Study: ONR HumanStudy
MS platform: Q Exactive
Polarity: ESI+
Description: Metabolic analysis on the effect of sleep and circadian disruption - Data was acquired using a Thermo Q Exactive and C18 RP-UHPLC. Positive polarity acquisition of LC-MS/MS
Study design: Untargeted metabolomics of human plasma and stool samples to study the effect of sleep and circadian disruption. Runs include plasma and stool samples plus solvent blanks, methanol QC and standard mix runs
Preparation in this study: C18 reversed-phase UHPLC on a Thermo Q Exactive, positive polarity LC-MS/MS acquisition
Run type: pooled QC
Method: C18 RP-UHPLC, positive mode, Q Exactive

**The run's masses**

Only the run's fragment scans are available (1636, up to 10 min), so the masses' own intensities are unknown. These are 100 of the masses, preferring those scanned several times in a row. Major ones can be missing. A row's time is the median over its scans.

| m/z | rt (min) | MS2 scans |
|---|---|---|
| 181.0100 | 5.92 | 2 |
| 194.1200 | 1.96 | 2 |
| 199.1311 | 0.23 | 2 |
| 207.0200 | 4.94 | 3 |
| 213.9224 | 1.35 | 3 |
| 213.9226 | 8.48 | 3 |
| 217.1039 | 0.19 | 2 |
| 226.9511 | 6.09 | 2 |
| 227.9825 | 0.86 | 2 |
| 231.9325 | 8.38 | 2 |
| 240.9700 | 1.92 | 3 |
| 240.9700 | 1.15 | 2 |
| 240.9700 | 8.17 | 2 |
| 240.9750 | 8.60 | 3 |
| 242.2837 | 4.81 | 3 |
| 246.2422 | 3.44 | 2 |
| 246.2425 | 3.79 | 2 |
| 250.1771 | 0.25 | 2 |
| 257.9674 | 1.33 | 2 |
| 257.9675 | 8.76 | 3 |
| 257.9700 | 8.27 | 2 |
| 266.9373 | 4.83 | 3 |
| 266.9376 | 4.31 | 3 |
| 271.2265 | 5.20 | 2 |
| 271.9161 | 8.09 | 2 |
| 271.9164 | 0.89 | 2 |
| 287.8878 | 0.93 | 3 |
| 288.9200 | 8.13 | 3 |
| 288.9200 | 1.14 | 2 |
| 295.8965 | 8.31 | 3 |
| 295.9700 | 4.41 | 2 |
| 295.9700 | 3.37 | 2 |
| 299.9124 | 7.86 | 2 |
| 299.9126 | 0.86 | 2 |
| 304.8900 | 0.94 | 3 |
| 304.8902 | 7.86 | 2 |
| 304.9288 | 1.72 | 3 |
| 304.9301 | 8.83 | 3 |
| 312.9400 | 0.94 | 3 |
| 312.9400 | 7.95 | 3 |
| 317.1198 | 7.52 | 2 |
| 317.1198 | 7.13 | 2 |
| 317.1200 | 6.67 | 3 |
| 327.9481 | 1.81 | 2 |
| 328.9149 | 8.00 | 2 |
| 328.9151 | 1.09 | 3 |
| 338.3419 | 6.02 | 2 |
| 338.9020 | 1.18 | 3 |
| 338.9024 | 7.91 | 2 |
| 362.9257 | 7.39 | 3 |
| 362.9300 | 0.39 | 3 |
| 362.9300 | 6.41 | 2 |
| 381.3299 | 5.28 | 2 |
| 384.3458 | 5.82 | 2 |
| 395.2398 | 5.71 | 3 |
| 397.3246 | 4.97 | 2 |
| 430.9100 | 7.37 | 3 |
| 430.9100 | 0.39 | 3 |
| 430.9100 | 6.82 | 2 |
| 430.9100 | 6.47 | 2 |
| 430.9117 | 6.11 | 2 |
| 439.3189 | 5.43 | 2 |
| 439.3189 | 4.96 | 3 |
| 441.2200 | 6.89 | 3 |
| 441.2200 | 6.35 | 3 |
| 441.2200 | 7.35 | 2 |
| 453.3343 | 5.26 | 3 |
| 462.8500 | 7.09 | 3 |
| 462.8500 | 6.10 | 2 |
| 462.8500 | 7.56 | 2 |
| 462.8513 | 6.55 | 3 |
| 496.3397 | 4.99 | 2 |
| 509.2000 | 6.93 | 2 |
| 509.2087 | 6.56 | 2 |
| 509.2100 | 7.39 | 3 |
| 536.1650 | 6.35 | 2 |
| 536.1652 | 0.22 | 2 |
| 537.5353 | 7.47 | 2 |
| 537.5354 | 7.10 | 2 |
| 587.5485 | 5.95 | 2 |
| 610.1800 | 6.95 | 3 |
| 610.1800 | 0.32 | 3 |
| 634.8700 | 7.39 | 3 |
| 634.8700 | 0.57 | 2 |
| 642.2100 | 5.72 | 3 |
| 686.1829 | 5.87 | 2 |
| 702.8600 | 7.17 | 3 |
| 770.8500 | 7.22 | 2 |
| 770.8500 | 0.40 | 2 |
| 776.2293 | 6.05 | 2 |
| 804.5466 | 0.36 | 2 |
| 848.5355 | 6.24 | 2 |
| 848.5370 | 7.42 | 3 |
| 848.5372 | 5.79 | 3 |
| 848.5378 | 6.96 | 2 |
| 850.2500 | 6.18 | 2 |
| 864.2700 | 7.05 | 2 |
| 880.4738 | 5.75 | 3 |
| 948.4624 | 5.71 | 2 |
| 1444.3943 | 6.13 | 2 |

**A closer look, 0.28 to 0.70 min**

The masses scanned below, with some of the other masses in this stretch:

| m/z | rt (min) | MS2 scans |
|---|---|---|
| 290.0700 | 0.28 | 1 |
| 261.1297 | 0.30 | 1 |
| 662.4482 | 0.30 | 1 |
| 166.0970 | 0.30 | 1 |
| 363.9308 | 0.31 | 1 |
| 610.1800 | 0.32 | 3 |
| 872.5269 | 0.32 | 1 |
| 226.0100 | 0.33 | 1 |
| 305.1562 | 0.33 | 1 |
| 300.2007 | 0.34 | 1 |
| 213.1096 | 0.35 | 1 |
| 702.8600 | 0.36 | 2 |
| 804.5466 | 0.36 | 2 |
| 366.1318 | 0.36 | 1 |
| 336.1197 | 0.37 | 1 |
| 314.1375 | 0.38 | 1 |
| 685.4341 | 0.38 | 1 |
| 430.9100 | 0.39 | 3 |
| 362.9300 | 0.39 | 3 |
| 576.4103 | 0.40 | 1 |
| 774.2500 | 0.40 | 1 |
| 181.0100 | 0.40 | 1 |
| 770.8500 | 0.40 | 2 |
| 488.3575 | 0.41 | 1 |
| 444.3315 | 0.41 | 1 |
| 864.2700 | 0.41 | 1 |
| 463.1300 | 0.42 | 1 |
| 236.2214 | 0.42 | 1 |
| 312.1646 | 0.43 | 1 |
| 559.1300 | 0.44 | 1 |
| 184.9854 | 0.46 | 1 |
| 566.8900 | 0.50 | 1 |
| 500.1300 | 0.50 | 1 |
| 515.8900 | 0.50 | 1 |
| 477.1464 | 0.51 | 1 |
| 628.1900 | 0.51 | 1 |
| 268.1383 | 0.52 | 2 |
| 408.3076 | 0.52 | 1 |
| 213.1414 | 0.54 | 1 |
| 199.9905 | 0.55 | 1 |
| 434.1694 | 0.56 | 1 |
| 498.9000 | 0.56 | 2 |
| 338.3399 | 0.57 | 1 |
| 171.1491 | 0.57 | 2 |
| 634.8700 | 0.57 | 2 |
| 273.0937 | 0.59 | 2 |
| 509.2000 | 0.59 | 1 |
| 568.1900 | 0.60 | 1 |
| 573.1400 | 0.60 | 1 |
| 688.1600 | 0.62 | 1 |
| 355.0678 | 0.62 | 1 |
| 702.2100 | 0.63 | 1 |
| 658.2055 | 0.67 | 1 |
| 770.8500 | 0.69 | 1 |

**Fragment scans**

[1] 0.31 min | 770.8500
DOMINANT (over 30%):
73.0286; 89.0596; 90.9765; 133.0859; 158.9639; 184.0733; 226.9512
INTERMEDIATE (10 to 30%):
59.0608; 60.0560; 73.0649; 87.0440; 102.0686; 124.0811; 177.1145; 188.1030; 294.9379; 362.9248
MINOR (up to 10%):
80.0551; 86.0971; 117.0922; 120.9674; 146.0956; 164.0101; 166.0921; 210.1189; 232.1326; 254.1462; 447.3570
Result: Unassigned.

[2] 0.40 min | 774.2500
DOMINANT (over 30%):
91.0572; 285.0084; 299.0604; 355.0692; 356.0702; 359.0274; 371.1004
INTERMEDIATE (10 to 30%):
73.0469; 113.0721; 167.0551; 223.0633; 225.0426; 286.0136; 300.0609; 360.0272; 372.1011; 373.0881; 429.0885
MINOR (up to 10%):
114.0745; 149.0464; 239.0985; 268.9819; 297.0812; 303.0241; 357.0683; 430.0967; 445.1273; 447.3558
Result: Likely siloxane background ion. Estimated probability 0.95.

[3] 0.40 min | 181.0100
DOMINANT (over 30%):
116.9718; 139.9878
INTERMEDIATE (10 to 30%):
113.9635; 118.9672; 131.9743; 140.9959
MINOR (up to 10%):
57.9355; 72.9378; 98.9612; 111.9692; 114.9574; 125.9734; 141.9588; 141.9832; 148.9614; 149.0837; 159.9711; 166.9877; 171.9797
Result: Likely inorganic or metal-containing ion. Estimated probability 0.80.

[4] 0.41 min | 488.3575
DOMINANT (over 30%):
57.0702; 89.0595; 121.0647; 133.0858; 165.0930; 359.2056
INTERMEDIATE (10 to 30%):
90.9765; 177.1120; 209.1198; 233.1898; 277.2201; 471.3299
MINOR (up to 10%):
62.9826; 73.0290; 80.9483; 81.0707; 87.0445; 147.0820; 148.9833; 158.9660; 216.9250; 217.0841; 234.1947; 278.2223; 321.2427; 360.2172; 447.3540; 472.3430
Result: [M+NH4]+ of C26H46O7; a weak lead is CC(C)(C)CC(C)(C)c1ccc(OCCOCCOCCOCCOCCOCCO)cc1 or something close to it. Estimated probability 0.52.
Peaks:
- 57.0702 = C4H9+
- 73.0290 = C3H5O2+
- 87.0445 = C4H7O2+
- 121.0647 = C8H9O+
- 147.0820 = C10H11O+
- 217.0841 = C13H13O3+
- 233.1898 = C16H25O+
- 359.2056 = C18H31O7+
- 471.3299 = C26H47O7+
Possible structures for C26H46O7 [M+NH4]+ (probability):
- CC(C)(C)CC(C)(C)c1ccc(OCCOCCOCCOCCOCCOCCO)cc1 (0.45)
- not listed (0.55)

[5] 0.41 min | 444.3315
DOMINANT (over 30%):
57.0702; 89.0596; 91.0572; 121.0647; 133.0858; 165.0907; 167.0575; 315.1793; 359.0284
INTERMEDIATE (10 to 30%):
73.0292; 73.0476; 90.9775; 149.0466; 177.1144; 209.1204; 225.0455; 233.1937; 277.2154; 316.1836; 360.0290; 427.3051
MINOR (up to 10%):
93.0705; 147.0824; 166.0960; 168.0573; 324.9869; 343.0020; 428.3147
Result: The ion is C24H46NO6+. Estimated probability 0.97. Class: Benzene and substituted derivatives.
Peaks:
- 57.0702 = C4H9+
- 73.0292 = C3H5O2+
- 93.0705 = C7H9+
- 121.0647 = C8H9O+
- 165.0907 = C10H13O2+
- 315.1793 = C16H27O6+
- 427.3051 = C24H43O6+

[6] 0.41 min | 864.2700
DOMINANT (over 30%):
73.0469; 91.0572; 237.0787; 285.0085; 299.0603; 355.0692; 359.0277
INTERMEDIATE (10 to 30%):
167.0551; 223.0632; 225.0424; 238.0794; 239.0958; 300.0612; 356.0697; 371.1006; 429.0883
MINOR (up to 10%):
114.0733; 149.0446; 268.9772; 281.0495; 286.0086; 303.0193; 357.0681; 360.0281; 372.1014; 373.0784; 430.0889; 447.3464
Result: Likely siloxane background ion. Estimated probability 0.95.

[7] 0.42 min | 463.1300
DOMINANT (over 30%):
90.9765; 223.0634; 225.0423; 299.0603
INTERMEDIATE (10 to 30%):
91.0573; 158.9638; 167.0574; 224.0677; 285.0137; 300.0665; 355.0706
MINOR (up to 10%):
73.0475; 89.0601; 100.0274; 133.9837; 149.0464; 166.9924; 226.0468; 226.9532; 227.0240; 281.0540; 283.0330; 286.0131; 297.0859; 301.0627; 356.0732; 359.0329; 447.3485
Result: Likely siloxane background ion. Estimated probability 0.99.

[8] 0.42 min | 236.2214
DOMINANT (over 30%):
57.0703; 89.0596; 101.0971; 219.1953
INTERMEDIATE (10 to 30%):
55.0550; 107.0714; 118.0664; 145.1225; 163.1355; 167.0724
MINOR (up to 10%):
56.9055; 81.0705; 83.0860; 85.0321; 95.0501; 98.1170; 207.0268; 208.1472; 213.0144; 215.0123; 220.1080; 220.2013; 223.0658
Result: Likely 1-[2-(2-butoxyethoxy)ethoxy]butane, CCCCOCCOCCOCCCC (C12H26O3, [M+NH4]+). Estimated probability 0.77.
Peaks:
- 55.0550 = C4H7+
- 57.0703 = C4H9+ (piece *CCCC)
- 83.0860 = C6H11+
- 101.0971 = C6H13O+ (piece *CCOCCCC)
- 107.0714 = C4H11O3+
- 219.1953 = C12H27O3+
Possible structures for C12H26O3 [M+NH4]+ (probability):
- 1-[2-(2-butoxyethoxy)ethoxy]butane, CCCCOCCOCCOCCCC (0.77)
- not listed (0.23)

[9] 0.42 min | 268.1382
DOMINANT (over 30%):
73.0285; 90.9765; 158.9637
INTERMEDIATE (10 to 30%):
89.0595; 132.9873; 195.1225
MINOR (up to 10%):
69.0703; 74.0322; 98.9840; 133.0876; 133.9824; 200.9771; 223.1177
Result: No annotation.

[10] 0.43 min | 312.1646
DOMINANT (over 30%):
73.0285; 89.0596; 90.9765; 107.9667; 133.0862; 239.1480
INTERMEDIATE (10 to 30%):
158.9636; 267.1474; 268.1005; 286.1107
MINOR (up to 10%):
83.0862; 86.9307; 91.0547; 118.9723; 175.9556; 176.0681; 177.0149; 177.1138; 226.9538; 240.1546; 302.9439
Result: Unknown.

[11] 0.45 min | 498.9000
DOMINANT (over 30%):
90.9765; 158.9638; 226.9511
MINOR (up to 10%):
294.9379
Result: Likely salt cluster ion. Estimated probability 0.96.

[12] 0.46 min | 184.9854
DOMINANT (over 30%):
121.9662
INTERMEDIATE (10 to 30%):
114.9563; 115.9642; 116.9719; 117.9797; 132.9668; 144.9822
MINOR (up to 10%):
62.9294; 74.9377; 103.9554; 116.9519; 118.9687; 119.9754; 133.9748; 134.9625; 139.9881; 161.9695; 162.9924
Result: Likely inorganic or metal-containing ion. Estimated probability 0.80.

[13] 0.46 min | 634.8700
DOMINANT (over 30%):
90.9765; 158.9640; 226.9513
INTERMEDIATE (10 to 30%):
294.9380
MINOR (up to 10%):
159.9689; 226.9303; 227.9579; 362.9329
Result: Likely inorganic or metal-containing ion. Estimated probability 0.80.

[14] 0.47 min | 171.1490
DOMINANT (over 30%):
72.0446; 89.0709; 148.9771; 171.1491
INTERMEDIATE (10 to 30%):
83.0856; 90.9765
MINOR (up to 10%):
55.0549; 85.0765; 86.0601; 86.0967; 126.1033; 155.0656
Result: [M+H]+ of C9H18N2O; best candidate, uncertain: 3-Cyclohexyl-1,1-dimethylurea, CN(C)C(=O)NC1CCCCC1. A better scan would help confirm this. Estimated probability 0.51.
Peaks:
- 72.0446 = C3H6NO+
- 83.0856 = C6H11+
- 86.0601 = C4H8NO+
- 89.0709 = C3H9N2O+
- 171.1491 = C9H19N2O+ precursor
Possible structures for C9H18N2O [M+H]+ (probability):
- 3-Cyclohexyl-1,1-dimethylurea, CN(C)C(=O)NC1CCCCC1 (0.51)
- not listed (0.49)

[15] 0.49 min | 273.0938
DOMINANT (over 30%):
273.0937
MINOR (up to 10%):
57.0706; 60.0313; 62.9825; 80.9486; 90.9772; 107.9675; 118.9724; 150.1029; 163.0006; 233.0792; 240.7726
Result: Ion formula probably C12H17O7+. A better scan would help confirm this.

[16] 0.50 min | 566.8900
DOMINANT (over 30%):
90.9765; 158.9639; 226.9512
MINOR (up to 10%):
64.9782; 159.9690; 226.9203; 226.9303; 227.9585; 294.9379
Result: Likely salt cluster ion. Estimated probability 0.80.

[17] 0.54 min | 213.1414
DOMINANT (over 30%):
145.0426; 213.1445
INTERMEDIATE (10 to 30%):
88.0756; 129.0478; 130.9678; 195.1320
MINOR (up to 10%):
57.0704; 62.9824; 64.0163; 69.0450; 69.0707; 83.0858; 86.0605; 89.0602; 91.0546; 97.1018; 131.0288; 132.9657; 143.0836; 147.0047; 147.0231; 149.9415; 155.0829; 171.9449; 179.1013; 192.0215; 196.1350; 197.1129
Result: Losses from the precursor: H2O to 195.1320.

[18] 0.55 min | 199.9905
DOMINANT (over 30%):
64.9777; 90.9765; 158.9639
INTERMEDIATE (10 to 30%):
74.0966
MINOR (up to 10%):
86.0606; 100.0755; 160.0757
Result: Likely inorganic or metal-containing ion. Estimated probability 0.80.

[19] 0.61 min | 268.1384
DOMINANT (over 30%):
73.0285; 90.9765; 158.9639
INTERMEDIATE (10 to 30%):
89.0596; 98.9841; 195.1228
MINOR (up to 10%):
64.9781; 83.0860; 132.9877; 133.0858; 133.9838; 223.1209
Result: Unknown.

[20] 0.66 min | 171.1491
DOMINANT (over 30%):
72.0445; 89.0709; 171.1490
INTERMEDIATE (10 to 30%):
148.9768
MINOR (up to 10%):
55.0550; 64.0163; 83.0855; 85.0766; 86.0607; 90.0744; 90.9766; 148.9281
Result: Likely formula C9H18N2O ([M+H]+, ion C9H19N2O+). Estimated probability 0.88.
Peaks:
- 55.0550 = C4H7+
- 72.0445 = C3H6NO+
- 83.0855 = C6H11+
- 85.0766 = C4H9N2+
- 86.0607 = C4H8NO+
- 89.0709 = C3H9N2O+
- 171.1490 = C9H19N2O+ precursor
Possible structures for C9H18N2O [M+H]+ (probability):
- 3-Cyclohexyl-1,1-dimethylurea, CN(C)C(=O)NC1CCCCC1 (0.27)
- not listed (0.73)

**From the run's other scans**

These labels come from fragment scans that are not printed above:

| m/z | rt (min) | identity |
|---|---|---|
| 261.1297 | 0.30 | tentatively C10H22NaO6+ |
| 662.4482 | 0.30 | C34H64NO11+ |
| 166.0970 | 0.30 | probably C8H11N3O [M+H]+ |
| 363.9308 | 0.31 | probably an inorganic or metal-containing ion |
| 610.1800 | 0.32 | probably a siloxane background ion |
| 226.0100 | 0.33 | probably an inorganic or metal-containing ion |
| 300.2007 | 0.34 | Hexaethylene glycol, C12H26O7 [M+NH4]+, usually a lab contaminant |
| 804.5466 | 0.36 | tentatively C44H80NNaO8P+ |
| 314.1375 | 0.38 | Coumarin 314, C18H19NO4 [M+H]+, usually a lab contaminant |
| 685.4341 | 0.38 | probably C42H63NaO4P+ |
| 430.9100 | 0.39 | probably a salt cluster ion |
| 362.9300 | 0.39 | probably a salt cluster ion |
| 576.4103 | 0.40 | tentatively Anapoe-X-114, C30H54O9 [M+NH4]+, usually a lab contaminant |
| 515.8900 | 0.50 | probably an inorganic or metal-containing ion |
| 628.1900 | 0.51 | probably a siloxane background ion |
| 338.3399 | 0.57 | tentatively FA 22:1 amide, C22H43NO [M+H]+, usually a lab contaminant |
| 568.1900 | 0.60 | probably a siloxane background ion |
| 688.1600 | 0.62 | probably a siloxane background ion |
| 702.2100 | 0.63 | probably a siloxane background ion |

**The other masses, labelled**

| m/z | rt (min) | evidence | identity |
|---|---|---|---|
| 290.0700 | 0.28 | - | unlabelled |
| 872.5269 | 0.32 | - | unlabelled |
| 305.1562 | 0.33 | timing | probably [M+Na]+ of the molecule that gives 300.2007 (Hexaethylene glycol), usually a lab contaminant |
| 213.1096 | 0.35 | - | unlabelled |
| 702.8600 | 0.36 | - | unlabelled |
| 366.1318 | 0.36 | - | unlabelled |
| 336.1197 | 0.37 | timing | probably [M+Na]+ of the molecule that gives 314.1375 (Coumarin 314), usually a lab contaminant |
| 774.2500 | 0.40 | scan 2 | probably a siloxane background ion |
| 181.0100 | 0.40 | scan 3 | probably an inorganic or metal-containing ion |
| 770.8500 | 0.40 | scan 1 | unlabelled |
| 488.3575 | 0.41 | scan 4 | tentatively CC(C)(C)CC(C)(C)c1ccc(OCCOCCOCCOCCOCCOCCO)cc1 or an isomer, C26H46O7 [M+NH4]+, usually a lab contaminant |
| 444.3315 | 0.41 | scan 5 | C24H46NO6+ |
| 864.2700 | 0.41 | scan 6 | probably a siloxane background ion |
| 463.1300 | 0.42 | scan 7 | probably a siloxane background ion |
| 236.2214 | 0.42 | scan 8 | likely 1-[2-(2-butoxyethoxy)ethoxy]butane, C12H26O3 [M+NH4]+, usually a lab contaminant |
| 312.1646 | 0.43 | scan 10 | unlabelled |
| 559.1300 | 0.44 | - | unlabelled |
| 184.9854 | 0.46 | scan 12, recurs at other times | probably an inorganic or metal-containing ion (perhaps background, or a peak's tail) |
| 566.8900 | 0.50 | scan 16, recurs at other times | probably a salt cluster ion (perhaps background, or a peak's tail) |
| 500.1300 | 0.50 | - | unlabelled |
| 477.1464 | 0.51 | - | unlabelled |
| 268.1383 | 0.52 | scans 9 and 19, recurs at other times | unlabelled (perhaps background, or a peak's tail) |
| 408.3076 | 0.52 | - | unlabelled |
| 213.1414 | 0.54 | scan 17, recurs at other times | unlabelled (perhaps background, or a peak's tail) |
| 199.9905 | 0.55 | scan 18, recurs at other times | probably an inorganic or metal-containing ion (perhaps background, or a peak's tail) |
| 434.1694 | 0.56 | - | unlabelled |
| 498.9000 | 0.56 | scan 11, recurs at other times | probably a salt cluster ion (perhaps background, or a peak's tail) |
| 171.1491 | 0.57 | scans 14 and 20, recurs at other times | tentatively 3-Cyclohexyl-1,1-dimethylurea, C9H18N2O [M+H]+ (perhaps background, or a peak's tail) |
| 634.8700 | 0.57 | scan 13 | probably an inorganic or metal-containing ion |
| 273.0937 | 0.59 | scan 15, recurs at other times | tentatively C12H17O7+ (perhaps background, or a peak's tail) |
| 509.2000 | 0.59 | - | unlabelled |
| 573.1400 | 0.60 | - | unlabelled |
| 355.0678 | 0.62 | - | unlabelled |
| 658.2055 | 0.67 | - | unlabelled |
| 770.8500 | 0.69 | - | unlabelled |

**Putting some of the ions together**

- At 0.34 min, 2 masses probably come from one molecule, Hexaethylene glycol (C12H26O7), usually a lab contaminant: 300.2007 [M+NH4]+ and 305.1562 [M+Na]+.
- At 0.38 min, 2 masses probably come from one molecule, Coumarin 314 (C18H19NO4), usually a lab contaminant: 314.1375 [M+H]+ and 336.1197 [M+Na]+.